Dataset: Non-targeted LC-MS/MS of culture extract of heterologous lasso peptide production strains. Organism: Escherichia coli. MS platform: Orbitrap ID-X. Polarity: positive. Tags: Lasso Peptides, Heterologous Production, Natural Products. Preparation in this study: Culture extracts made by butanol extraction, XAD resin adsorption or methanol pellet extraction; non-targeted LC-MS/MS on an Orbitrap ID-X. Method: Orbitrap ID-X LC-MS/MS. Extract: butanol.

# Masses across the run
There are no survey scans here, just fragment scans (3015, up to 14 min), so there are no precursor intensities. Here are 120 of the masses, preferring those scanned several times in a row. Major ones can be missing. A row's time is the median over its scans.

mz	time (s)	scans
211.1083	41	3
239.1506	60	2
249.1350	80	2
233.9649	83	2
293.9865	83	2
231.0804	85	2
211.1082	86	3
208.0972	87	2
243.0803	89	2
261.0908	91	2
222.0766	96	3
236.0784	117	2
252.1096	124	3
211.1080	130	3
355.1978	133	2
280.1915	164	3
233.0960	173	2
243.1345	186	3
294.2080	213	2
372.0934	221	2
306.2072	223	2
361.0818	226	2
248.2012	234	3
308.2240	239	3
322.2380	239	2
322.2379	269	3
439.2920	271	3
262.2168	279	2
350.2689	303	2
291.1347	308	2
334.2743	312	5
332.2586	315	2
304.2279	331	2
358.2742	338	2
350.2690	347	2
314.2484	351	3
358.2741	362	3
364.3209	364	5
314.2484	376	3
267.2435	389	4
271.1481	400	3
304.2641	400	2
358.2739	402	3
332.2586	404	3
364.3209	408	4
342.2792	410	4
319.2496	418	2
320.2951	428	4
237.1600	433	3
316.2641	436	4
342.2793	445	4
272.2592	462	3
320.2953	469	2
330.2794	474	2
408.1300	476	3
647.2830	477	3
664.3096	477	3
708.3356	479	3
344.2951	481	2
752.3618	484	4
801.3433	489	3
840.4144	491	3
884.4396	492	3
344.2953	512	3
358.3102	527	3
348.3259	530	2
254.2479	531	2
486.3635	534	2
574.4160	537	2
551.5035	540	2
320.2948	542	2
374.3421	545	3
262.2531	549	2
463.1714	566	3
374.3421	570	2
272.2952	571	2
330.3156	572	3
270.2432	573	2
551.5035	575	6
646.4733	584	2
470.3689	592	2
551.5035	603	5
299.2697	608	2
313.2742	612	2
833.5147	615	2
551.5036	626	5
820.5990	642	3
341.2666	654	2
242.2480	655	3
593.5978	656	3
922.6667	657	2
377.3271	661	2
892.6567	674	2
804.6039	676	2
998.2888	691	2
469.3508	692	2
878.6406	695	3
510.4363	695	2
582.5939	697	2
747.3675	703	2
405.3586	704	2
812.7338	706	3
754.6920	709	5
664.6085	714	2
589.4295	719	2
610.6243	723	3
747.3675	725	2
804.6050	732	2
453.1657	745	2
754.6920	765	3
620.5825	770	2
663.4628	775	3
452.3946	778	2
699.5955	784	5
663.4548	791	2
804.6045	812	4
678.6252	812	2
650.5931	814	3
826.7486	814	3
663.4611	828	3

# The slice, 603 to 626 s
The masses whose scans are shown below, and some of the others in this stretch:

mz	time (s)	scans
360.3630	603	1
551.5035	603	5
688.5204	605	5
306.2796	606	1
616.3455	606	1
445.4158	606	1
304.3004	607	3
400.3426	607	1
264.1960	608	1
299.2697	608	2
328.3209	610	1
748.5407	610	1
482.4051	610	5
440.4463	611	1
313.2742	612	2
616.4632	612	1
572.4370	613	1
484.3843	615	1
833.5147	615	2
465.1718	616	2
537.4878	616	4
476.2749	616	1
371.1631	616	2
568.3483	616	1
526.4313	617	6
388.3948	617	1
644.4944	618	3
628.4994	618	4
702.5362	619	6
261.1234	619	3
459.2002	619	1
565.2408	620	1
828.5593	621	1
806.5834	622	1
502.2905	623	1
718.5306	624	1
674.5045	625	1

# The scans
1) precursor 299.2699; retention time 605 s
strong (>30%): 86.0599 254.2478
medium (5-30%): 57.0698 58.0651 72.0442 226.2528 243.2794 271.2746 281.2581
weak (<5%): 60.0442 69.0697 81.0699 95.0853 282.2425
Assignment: Ion formula C17H35N2O2+; adduct and structure open. (p = 0.99).
Assigned peaks:
m/z 281.2581 C17H33N2O+ loss of H2O
m/z 271.2746 C16H35N2O+ loss of CO
m/z 254.2478 C16H32NO+ loss of CH3NO
m/z 243.2794 C15H35N2+ loss of C2O2
m/z 226.2528 C15H32N+ loss of C2H3NO2
m/z 95.0853 C7H11+
m/z 86.0599 C4H8NO+
m/z 72.0442 C3H6NO+
m/z 58.0651 C3H8N+
m/z 57.0698 C4H9+

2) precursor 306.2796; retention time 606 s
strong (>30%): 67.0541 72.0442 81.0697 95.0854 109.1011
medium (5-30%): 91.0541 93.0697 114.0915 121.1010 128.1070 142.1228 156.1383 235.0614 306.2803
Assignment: Likely the lipid FA 18:3 amide of dimethylamine (C20H35NO, [M+H]+). (p = 0.80).
Assigned peaks:
m/z 306.2803 C20H36NO+ precursor
m/z 156.1383 C9H18NO+
m/z 142.1228 C8H16NO+
m/z 128.1070 C7H14NO+
m/z 121.1010 C9H13+
m/z 114.0915 C6H12NO+
m/z 109.1011 C8H13+
m/z 95.0854 C7H11+
m/z 93.0697 C7H9+
m/z 91.0541 C7H7+
m/z 81.0697 C6H9+
m/z 72.0442 C3H6NO+
m/z 67.0541 C5H7+

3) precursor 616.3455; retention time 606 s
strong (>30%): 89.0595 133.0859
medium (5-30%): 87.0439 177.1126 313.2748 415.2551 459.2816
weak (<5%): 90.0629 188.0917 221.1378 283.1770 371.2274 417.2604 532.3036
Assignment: Likely formula C27H54NO12P ([M+H]+, ion C27H55NO12P+). (p = 0.77).
Assigned peaks:
m/z 532.3036 C26H47NO8P+
m/z 459.2816 C23H41NO8+•
m/z 417.2604 C18H42O8P+
m/z 313.2748 C22H35N+•
m/z 188.0917 C8H14NO4+
m/z 177.1126 C8H17O4+
m/z 133.0859 C6H13O3+
m/z 89.0595 C4H9O2+
m/z 87.0439 C4H7O2+
Possible structures for C27H54NO12P [M+H]+ (probability):
CCCCCCCCCCCCCCCC(=O)OCC(O)COP(=O)(O)OCCNCC1(O)OCC(O)C(O)C1O 0.12
not listed 0.88

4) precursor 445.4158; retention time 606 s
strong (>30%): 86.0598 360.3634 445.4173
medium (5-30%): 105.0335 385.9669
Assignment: Ion formula C29H53N2O+; adduct and structure open. (p = 0.92).
Assigned peaks:
m/z 445.4173 C29H53N2O+ precursor
m/z 360.3634 C25H46N+ loss of C4H7NO
m/z 105.0335 C7H5O+
m/z 86.0598 C4H8NO+

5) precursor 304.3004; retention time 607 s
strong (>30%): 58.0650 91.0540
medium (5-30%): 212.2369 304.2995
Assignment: [M]+ of C21H38N: Benzododecinium, CCCCCCCCCCCC[N+](C)(C)Cc1ccccc1, or an isomer much like it. (p = 0.97). Likely class: Benzene and substituted derivatives.
Assigned peaks:
m/z 304.2995 C21H38N+ precursor
m/z 212.2369 C14H30N+ loss of C7H8
m/z 91.0540 C7H7+
m/z 58.0650 C3H8N+

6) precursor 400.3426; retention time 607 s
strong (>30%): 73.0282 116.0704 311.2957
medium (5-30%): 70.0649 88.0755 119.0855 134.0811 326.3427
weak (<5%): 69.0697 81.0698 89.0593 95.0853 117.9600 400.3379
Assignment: Ion formula C23H46NO4+; adduct and structure open. (p = 1.00).
Assigned peaks:
m/z 400.3379 C23H46NO4+ precursor
m/z 134.0811 C5H12NO3+
m/z 119.0855 C9H11+
m/z 116.0704 C5H10NO2+
m/z 88.0755 C4H10NO+
m/z 73.0282 C3H5O2+
m/z 70.0649 C4H8N+

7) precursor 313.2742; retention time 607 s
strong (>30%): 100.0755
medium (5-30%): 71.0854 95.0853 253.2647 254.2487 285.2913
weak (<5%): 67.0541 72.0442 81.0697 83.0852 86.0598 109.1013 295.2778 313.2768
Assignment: Ion formula C19H37O3+; adduct and structure open. A better scan would help confirm this. Much of the strong signal is not assigned to this ion.

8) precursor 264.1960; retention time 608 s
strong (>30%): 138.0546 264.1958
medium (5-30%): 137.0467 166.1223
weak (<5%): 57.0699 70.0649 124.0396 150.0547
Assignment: Likely formula C16H25NO2 ([M+H]+, ion C16H26NO2+). (p = 0.99).
Assigned peaks:
m/z 264.1958 C16H26NO2+ precursor
m/z 166.1223 C10H16NO+ loss of C6H10O
m/z 150.0547 C8H8NO2+
m/z 138.0546 C7H8NO2+
m/z 137.0467 C7H7NO2+•
m/z 124.0396 C6H6NO2+
m/z 70.0649 C4H8N+
m/z 57.0699 C4H9+
Possible structures for C16H25NO2 [M+H]+ (probability):
2-decylpyridine-4-carboxylic acid, CCCCCCCCCCc1cc(C(=O)O)ccn1 0.13
6-decylpyridine-3-carboxylic acid, CCCCCCCCCCc1ccc(C(=O)O)cn1 0.04
not listed 0.83

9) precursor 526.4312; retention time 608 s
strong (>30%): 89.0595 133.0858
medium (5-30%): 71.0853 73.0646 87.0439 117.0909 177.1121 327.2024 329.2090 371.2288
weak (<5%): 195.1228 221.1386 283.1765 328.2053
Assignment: Likely formula C27H56O8 ([M+NH4]+, ion C27H60NO8+). (p = 0.94). Likely class: Organooxygen compounds.
Assigned peaks:
m/z 117.0909 C6H13O2+
m/z 87.0439 C4H7O2+
m/z 73.0646 C4H9O+
m/z 71.0853 C5H11+
Possible structures for C27H56O8 [M+NH4]+ (probability):
CCCCCCCCCCCCCOCCOCCOCCOCCOCCOCCOCCO 0.19
CCCCCCCCCCCC(C)OCCOCCOCCOCCOCCOCCOCCO (in silico) 0.10
not listed 0.71

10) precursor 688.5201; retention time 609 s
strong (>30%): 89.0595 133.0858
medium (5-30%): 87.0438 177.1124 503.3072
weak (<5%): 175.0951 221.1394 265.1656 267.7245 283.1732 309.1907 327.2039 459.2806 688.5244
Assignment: Likely formula C34H70O12 ([M+NH4]+, ion C34H74NO12+). (p = 0.89). Likely class: Organooxygen compounds.
Assigned peaks:
m/z 688.5244 C34H74NO12+ precursor
m/z 503.3072 C22H47O12+
m/z 177.1124 C8H17O4+
m/z 133.0858 C6H13O3+
m/z 89.0595 C4H9O2+
m/z 87.0438 C4H7O2+
Possible structures for C34H70O12 [M+NH4]+ (probability):
CCCCCCCCCCCCOCCOCCOCCOCCOCCOCCOCCOCCOCCOCCOCCO 0.36
CCCCCCCCCCC(C)OCCOCCOCCOCCOCCOCCOCCOCCOCCOCCOCCO (in silico) 0.04
not listed 0.60

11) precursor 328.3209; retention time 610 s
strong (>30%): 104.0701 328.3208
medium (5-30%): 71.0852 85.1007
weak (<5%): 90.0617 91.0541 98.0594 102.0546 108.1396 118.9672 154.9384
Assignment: Ion formula C20H42NO2+; adduct and structure open. (p = 0.99).
Assigned peaks:
m/z 328.3208 C20H42NO2+ precursor
m/z 104.0701 C4H10NO2+
m/z 85.1007 C6H13+
m/z 71.0852 C5H11+
Possible structures for C20H41NO2 [M+H]+ (probability):
carboxymethyl-hexadecyl-dimethylazanium, CCCCCCCCCCCCCCCC[N+](C)(C)CC(=O)[O-] 0.43
not listed 0.57

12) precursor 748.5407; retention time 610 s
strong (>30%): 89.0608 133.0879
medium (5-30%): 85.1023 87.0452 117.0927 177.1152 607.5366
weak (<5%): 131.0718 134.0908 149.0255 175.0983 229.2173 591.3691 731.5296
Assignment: Ion formula probably C36H78NO14+.

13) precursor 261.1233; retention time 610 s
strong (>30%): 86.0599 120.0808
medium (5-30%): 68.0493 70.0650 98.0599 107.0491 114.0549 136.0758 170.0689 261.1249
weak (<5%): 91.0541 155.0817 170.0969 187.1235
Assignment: Likely formula C14H16N2O3 ([M+H]+, ion C14H17N2O3+). (p = 0.94). Likely class: Carboxylic acids and derivatives.
Assigned peaks:
m/z 261.1249 C14H17N2O3+ precursor
m/z 136.0758 C8H10NO+
m/z 120.0808 C8H10N+
m/z 114.0549 C5H8NO2+
m/z 107.0491 C7H7O+
m/z 98.0599 C5H8NO+
m/z 86.0599 C4H8NO+
m/z 70.0650 C4H8N+
m/z 68.0493 C4H6N+

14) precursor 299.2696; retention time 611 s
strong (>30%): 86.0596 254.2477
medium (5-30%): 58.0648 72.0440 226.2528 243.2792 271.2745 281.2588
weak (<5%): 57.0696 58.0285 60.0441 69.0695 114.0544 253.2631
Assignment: Ion formula C17H35N2O2+; adduct and structure open. (p = 0.99).
Assigned peaks:
m/z 281.2588 C17H33N2O+ loss of H2O
m/z 271.2745 C16H35N2O+ loss of CO
m/z 254.2477 C16H32NO+ loss of CH3NO
m/z 243.2792 C15H35N2+ loss of C2O2
m/z 226.2528 C15H32N+ loss of C2H3NO2
m/z 86.0596 C4H8NO+
m/z 72.0440 C3H6NO+
m/z 58.0648 C3H8N+
m/z 57.0696 C4H9+

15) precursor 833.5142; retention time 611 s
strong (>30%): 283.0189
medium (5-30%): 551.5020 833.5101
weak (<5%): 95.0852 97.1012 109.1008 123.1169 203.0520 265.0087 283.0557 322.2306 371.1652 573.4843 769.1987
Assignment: Likely the lipid PI 32:0 (C41H79O13P, [M+Na]+). (p = 0.76).
Assigned peaks:
m/z 833.5101 C41H79NaO13P+ precursor
m/z 283.0189 C6H13NaO9P+

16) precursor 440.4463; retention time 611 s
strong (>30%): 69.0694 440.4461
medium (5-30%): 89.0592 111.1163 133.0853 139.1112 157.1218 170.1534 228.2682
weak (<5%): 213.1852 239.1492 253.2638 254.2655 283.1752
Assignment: Ion formula probably C28H58NO2+. (p = 0.51).
Assigned peaks:
m/z 440.4461 C28H58NO2+ precursor
m/z 228.2682 C15H34N+
m/z 213.1852 C13H25O2+
m/z 170.1534 C10H20NO+
m/z 157.1218 C9H17O2+
m/z 139.1112 C9H15O+
m/z 111.1163 C8H15+
m/z 69.0694 C5H9+

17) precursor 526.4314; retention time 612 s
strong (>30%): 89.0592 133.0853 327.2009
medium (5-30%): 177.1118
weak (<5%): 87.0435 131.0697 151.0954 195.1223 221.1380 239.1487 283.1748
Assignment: Likely formula C27H56O8 ([M+NH4]+, ion C27H60NO8+). (p = 0.99). Likely class: Organooxygen compounds.
Assigned peaks:
m/z 327.2009 C14H31O8+
m/z 283.1748 C12H27O7+
m/z 239.1487 C10H23O6+
Possible structures for C27H56O8 [M+NH4]+ (probability):
CCCCCCCCCCCCCOCCOCCOCCOCCOCCOCCOCCO 0.19
CCCCCCCCCCCC(C)OCCOCCOCCOCCOCCOCCOCCO (in silico) 0.10
not listed 0.71

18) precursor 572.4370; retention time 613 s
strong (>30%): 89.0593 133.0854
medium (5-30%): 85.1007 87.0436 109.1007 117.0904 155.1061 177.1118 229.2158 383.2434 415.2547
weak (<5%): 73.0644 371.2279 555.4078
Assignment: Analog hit: Polidocanol | CCCCCCCCCCCCOCCOCCOCCOCCOCCOCCOCCOCCOCCO | [M+NH4]+ | delta -28.0313 | -C2H4. Likely C28H58O10, observed as [M+NH4]+. The scaffold is a hypothesis.
Assigned peaks:
m/z 555.4078 C28H59O10+ loss of NH3
m/z 415.2547 C18H39O10+
m/z 371.2279 C16H35O9+
m/z 229.2158 C14H29O2+
m/z 177.1118 C8H17O4+
m/z 133.0854 C6H13O3+
m/z 117.0904 C6H13O2+
m/z 89.0593 C4H9O2+
m/z 87.0436 C4H7O2+
m/z 85.1007 C6H13+
m/z 73.0644 C4H9O+

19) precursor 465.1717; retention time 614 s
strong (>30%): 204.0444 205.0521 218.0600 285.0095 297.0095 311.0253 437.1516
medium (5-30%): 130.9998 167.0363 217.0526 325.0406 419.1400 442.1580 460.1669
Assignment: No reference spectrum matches. Ranked ion formulas (unconfirmed): C18H29N2O12+ 0.32.

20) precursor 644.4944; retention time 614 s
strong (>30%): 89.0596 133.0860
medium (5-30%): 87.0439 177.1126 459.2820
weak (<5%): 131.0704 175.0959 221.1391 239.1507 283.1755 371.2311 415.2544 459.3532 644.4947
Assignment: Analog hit: Polidocanol | CCCCCCCCCCCCOCCOCCOCCOCCOCCOCCOCCOCCOCCO | [M+NH4]+ | delta +44.0262 | +C2H4O. Formula C32H66O11, [M+NH4]+. The formula is firmer than the structure.
Assigned peaks:
m/z 644.4947 C32H70NO11+ precursor
m/z 415.2544 C18H39O10+
m/z 283.1755 C12H27O7+
m/z 177.1126 C8H17O4+
m/z 175.0959 C8H15O4+
m/z 133.0860 C6H13O3+
m/z 131.0704 C6H11O3+
m/z 89.0596 C4H9O2+
m/z 87.0439 C4H7O2+

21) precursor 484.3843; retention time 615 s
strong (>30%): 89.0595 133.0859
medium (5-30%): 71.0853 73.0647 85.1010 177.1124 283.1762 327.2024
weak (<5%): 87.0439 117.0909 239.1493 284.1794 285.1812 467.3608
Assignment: Tentatively CCCCCCCCCCOCCOCCOCCOCCOCCOCCOCCO or a related isomer (C24H50O8, [M+NH4]+). (p = 0.66). Likely class: Organooxygen compounds.
Assigned peaks:
m/z 177.1124 C8H17O4+
m/z 133.0859 C6H13O3+
m/z 89.0595 C4H9O2+
m/z 85.1010 C6H13+
m/z 73.0647 C4H9O+
m/z 71.0853 C5H11+

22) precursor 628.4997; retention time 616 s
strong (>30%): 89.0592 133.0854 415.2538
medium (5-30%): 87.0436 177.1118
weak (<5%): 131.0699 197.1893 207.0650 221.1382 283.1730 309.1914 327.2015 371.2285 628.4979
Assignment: Tentatively CCCCCCCCCCCCCCOCCOCCOCCOCCOCCOCCOCCOCCOCCO or a related isomer (C32H66O10, [M+NH4]+). (p = 0.65). Likely class: Organooxygen compounds.
Assigned peaks:
m/z 628.4979 C32H70NO10+ precursor
m/z 415.2538 C18H39O10+
m/z 207.0650 C11H11O4+
m/z 177.1118 C8H17O4+
m/z 133.0854 C6H13O3+
m/z 89.0592 C4H9O2+
m/z 87.0436 C4H7O2+

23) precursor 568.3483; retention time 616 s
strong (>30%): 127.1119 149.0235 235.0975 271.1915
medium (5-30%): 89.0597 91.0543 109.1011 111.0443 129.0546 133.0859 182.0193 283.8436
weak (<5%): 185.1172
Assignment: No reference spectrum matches. No confident formula. Low-mass fragments fit 133.0859 C6H13O3+, 129.0546 C6H9O3+, 127.1119 C8H15O+, 111.0443 C6H7O2+, 109.1011 C8H13+, 91.0543 C7H7+, 89.0597 C4H9O2+.

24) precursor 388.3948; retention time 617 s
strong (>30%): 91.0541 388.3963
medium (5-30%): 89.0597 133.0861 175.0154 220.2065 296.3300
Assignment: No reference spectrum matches. No confident formula. Low-mass fragments fit 133.0861 C6H13O3+, 91.0541 C7H7+, 89.0597 C4H9O2+.

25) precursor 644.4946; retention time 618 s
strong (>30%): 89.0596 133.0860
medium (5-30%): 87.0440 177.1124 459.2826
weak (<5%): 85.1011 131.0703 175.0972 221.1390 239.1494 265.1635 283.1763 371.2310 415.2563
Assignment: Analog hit: Polidocanol | CCCCCCCCCCCCOCCOCCOCCOCCOCCOCCOCCOCCOCCO | [M+NH4]+ | delta +44.0262 | +C2H4O. Formula C32H66O11, [M+NH4]+. The formula is firmer than the structure.
Assigned peaks:
m/z 265.1635 C12H25O6+
m/z 239.1494 C10H23O6+
m/z 221.1390 C10H21O5+
m/z 177.1124 C8H17O4+
m/z 175.0972 C8H15O4+
m/z 133.0860 C6H13O3+
m/z 131.0703 C6H11O3+
m/z 89.0596 C4H9O2+
m/z 87.0440 C4H7O2+
m/z 85.1011 C6H13+

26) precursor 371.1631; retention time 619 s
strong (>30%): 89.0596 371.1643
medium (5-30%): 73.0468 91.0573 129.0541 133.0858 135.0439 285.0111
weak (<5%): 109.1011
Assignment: Likely magnesium adduct ion: MgC10H27N4O9+. (p = 0.96)

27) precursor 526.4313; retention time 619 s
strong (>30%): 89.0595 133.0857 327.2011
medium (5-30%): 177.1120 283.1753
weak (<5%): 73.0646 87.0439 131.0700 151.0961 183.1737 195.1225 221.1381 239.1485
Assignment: Likely formula C27H56O8 ([M+NH4]+, ion C27H60NO8+). (p = 0.99). Likely class: Organooxygen compounds.
Assigned peaks:
m/z 327.2011 C14H31O8+
m/z 283.1753 C12H27O7+
m/z 239.1485 C10H23O6+
Possible structures for C27H56O8 [M+NH4]+ (probability):
CCCCCCCCCCCCCOCCOCCOCCOCCOCCOCCOCCO 0.19
CCCCCCCCCCCC(C)OCCOCCOCCOCCOCCOCCOCCO (in silico) 0.10
not listed 0.71

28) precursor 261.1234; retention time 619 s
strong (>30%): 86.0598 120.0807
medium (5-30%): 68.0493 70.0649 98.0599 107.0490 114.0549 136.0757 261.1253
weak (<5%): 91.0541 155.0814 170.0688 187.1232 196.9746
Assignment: Likely formula C14H16N2O3 ([M+H]+, ion C14H17N2O3+). (p = 0.94). Likely class: Carboxylic acids and derivatives.
Assigned peaks:
m/z 261.1253 C14H17N2O3+ precursor
m/z 136.0757 C8H10NO+
m/z 120.0807 C8H10N+
m/z 114.0549 C5H8NO2+
m/z 107.0490 C7H7O+
m/z 98.0599 C5H8NO+
m/z 86.0598 C4H8NO+
m/z 70.0649 C4H8N+
m/z 68.0493 C4H6N+

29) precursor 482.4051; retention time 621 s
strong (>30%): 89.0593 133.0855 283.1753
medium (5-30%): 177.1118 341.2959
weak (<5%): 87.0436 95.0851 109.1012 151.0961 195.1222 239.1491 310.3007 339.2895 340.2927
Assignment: Likely formula C25H52O7 ([M+NH4]+, ion C25H56NO7+). (p = 0.88). Likely class: Organooxygen compounds.
Assigned peaks:
m/z 283.1753 C12H27O7+
m/z 239.1491 C10H23O6+
m/z 195.1222 C8H19O5+
Possible structures for C25H52O7 [M+NH4]+ (probability):
CCCCCCCCCCCCCOCCOCCOCCOCCOCCOCCO 0.27
CCCCCCCCCCCC(C)OCCOCCOCCOCCOCCOCCO (in silico) 0.08
not listed 0.65

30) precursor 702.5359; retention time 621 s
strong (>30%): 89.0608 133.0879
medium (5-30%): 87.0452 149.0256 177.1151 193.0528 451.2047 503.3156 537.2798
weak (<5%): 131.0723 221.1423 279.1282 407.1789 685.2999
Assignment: Ion formula probably C35H76NO12+.

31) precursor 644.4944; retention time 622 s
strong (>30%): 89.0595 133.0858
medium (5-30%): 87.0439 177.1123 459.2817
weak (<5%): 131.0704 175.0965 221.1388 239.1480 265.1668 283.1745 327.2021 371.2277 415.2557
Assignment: Likely formula C32H66O11 ([M+NH4]+, ion C32H70NO11+). (p = 0.90). Likely class: Organooxygen compounds.
Assigned peaks:
m/z 221.1388 C10H21O5+
m/z 177.1123 C8H17O4+
m/z 133.0858 C6H13O3+
m/z 89.0595 C4H9O2+
m/z 87.0439 C4H7O2+
Possible structures for C32H66O11 [M+NH4]+ (probability):
CCCCCCCCCCCCOCCOCCOCCOCCOCCOCCOCCOCCOCCOCCO 0.37
CC(C)CC(C)CC(CC(C)C)OCCOCCOCCOCCOCCOCCOCCOCCOCCOCCO 0.06
CCCCCCCCCCC(C)OCCOCCOCCOCCOCCOCCOCCOCCOCCOCCO (in silico) 0.04
not listed 0.53

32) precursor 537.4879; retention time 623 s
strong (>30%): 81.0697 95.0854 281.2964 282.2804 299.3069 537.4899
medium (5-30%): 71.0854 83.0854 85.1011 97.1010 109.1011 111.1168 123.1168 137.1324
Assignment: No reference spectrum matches. No confident formula. Low-mass fragments fit 137.1324 C10H17+, 123.1168 C9H15+, 111.1168 C8H15+, 109.1011 C8H13+, 97.1010 C7H13+, 95.0854 C7H11+, 85.1011 C6H13+, 83.0854 C6H11+, 81.0697 C6H9+, 71.0854 C5H11+.

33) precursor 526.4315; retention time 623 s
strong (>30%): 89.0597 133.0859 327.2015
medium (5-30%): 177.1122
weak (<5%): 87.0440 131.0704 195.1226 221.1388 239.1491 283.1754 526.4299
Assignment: Likely formula C27H56O8 ([M+NH4]+, ion C27H60NO8+). (p = 0.99). Likely class: Organooxygen compounds.
Assigned peaks:
m/z 526.4299 C27H60NO8+ precursor
m/z 327.2015 C14H31O8+
m/z 283.1754 C12H27O7+
m/z 239.1491 C10H23O6+
Possible structures for C27H56O8 [M+NH4]+ (probability):
CCCCCCCCCCCCCOCCOCCOCCOCCOCCOCCOCCO 0.19
CCCCCCCCCCCC(C)OCCOCCOCCOCCOCCOCCOCCO (in silico) 0.10
not listed 0.71

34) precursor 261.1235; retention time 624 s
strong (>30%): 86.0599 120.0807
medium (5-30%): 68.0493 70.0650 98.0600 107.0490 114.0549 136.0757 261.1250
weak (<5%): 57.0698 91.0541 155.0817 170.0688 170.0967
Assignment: Likely formula C14H16N2O3 ([M+H]+, ion C14H17N2O3+). (p = 0.94). Likely class: Carboxylic acids and derivatives.
Assigned peaks:
m/z 261.1250 C14H17N2O3+ precursor
m/z 136.0757 C8H10NO+
m/z 120.0807 C8H10N+
m/z 114.0549 C5H8NO2+
m/z 107.0490 C7H7O+
m/z 98.0600 C5H8NO+
m/z 86.0599 C4H8NO+
m/z 70.0650 C4H8N+
m/z 68.0493 C4H6N+

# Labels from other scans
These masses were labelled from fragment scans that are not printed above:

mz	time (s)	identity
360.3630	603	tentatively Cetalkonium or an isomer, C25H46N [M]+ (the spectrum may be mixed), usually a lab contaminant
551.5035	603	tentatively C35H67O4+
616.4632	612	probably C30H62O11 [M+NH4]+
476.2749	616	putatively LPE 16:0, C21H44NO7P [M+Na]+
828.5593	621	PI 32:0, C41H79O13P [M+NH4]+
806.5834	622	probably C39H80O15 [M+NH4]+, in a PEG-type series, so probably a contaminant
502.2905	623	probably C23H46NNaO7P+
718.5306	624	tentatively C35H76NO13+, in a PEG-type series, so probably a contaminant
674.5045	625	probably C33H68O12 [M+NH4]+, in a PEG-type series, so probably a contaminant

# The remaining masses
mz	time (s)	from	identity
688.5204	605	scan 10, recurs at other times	probably C34H70O12 [M+NH4]+ (perhaps background, or a peak's tail)
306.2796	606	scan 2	likely FA 18:3 amide of dimethylamine, C20H35NO [M+H]+
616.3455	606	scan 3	probably C27H54NO12P [M+H]+
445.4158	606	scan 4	C29H53N2O+
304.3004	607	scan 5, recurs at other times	Benzododecinium or an isomer, C21H38N [M]+, usually a lab contaminant (perhaps background, or a peak's tail)
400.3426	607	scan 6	C23H46NO4+
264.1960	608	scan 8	probably C16H25NO2 [M+H]+
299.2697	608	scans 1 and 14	C17H35N2O2+
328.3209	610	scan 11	C20H42NO2+
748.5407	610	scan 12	tentatively C36H78NO14+
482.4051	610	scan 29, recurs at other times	probably C25H52O7 [M+NH4]+ (perhaps background, or a peak's tail)
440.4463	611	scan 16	tentatively C28H58NO2+
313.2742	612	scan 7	probably C19H37O3+ (the spectrum may be mixed)
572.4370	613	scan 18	probably C28H58O10 [M+NH4]+
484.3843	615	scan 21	tentatively CCCCCCCCCCOCCOCCOCCOCCOCCOCCOCCO or an isomer, C24H50O8 [M+NH4]+, usually a lab contaminant
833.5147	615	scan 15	likely PI 32:0, C41H79O13P [M+Na]+
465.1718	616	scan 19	unknown
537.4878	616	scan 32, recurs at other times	unknown (perhaps background, or a peak's tail)
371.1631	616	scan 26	probably a magnesium adduct ion
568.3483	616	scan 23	unknown
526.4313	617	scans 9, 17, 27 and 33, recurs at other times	probably C27H56O8 [M+NH4]+ (perhaps background, or a peak's tail)
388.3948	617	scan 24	unknown
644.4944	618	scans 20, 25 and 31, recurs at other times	probably C32H66O11 [M+NH4]+ (perhaps background, or a peak's tail)
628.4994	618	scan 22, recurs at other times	tentatively CCCCCCCCCCCCCCOCCOCCOCCOCCOCCOCCOCCOCCOCCO or an isomer, C32H66O10 [M+NH4]+, usually a lab contaminant (perhaps background, or a peak's tail)
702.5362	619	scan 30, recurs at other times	tentatively C35H76NO12+ (perhaps background, or a peak's tail)
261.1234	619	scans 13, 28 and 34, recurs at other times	probably C14H16N2O3 [M+H]+ (perhaps background, or a peak's tail)
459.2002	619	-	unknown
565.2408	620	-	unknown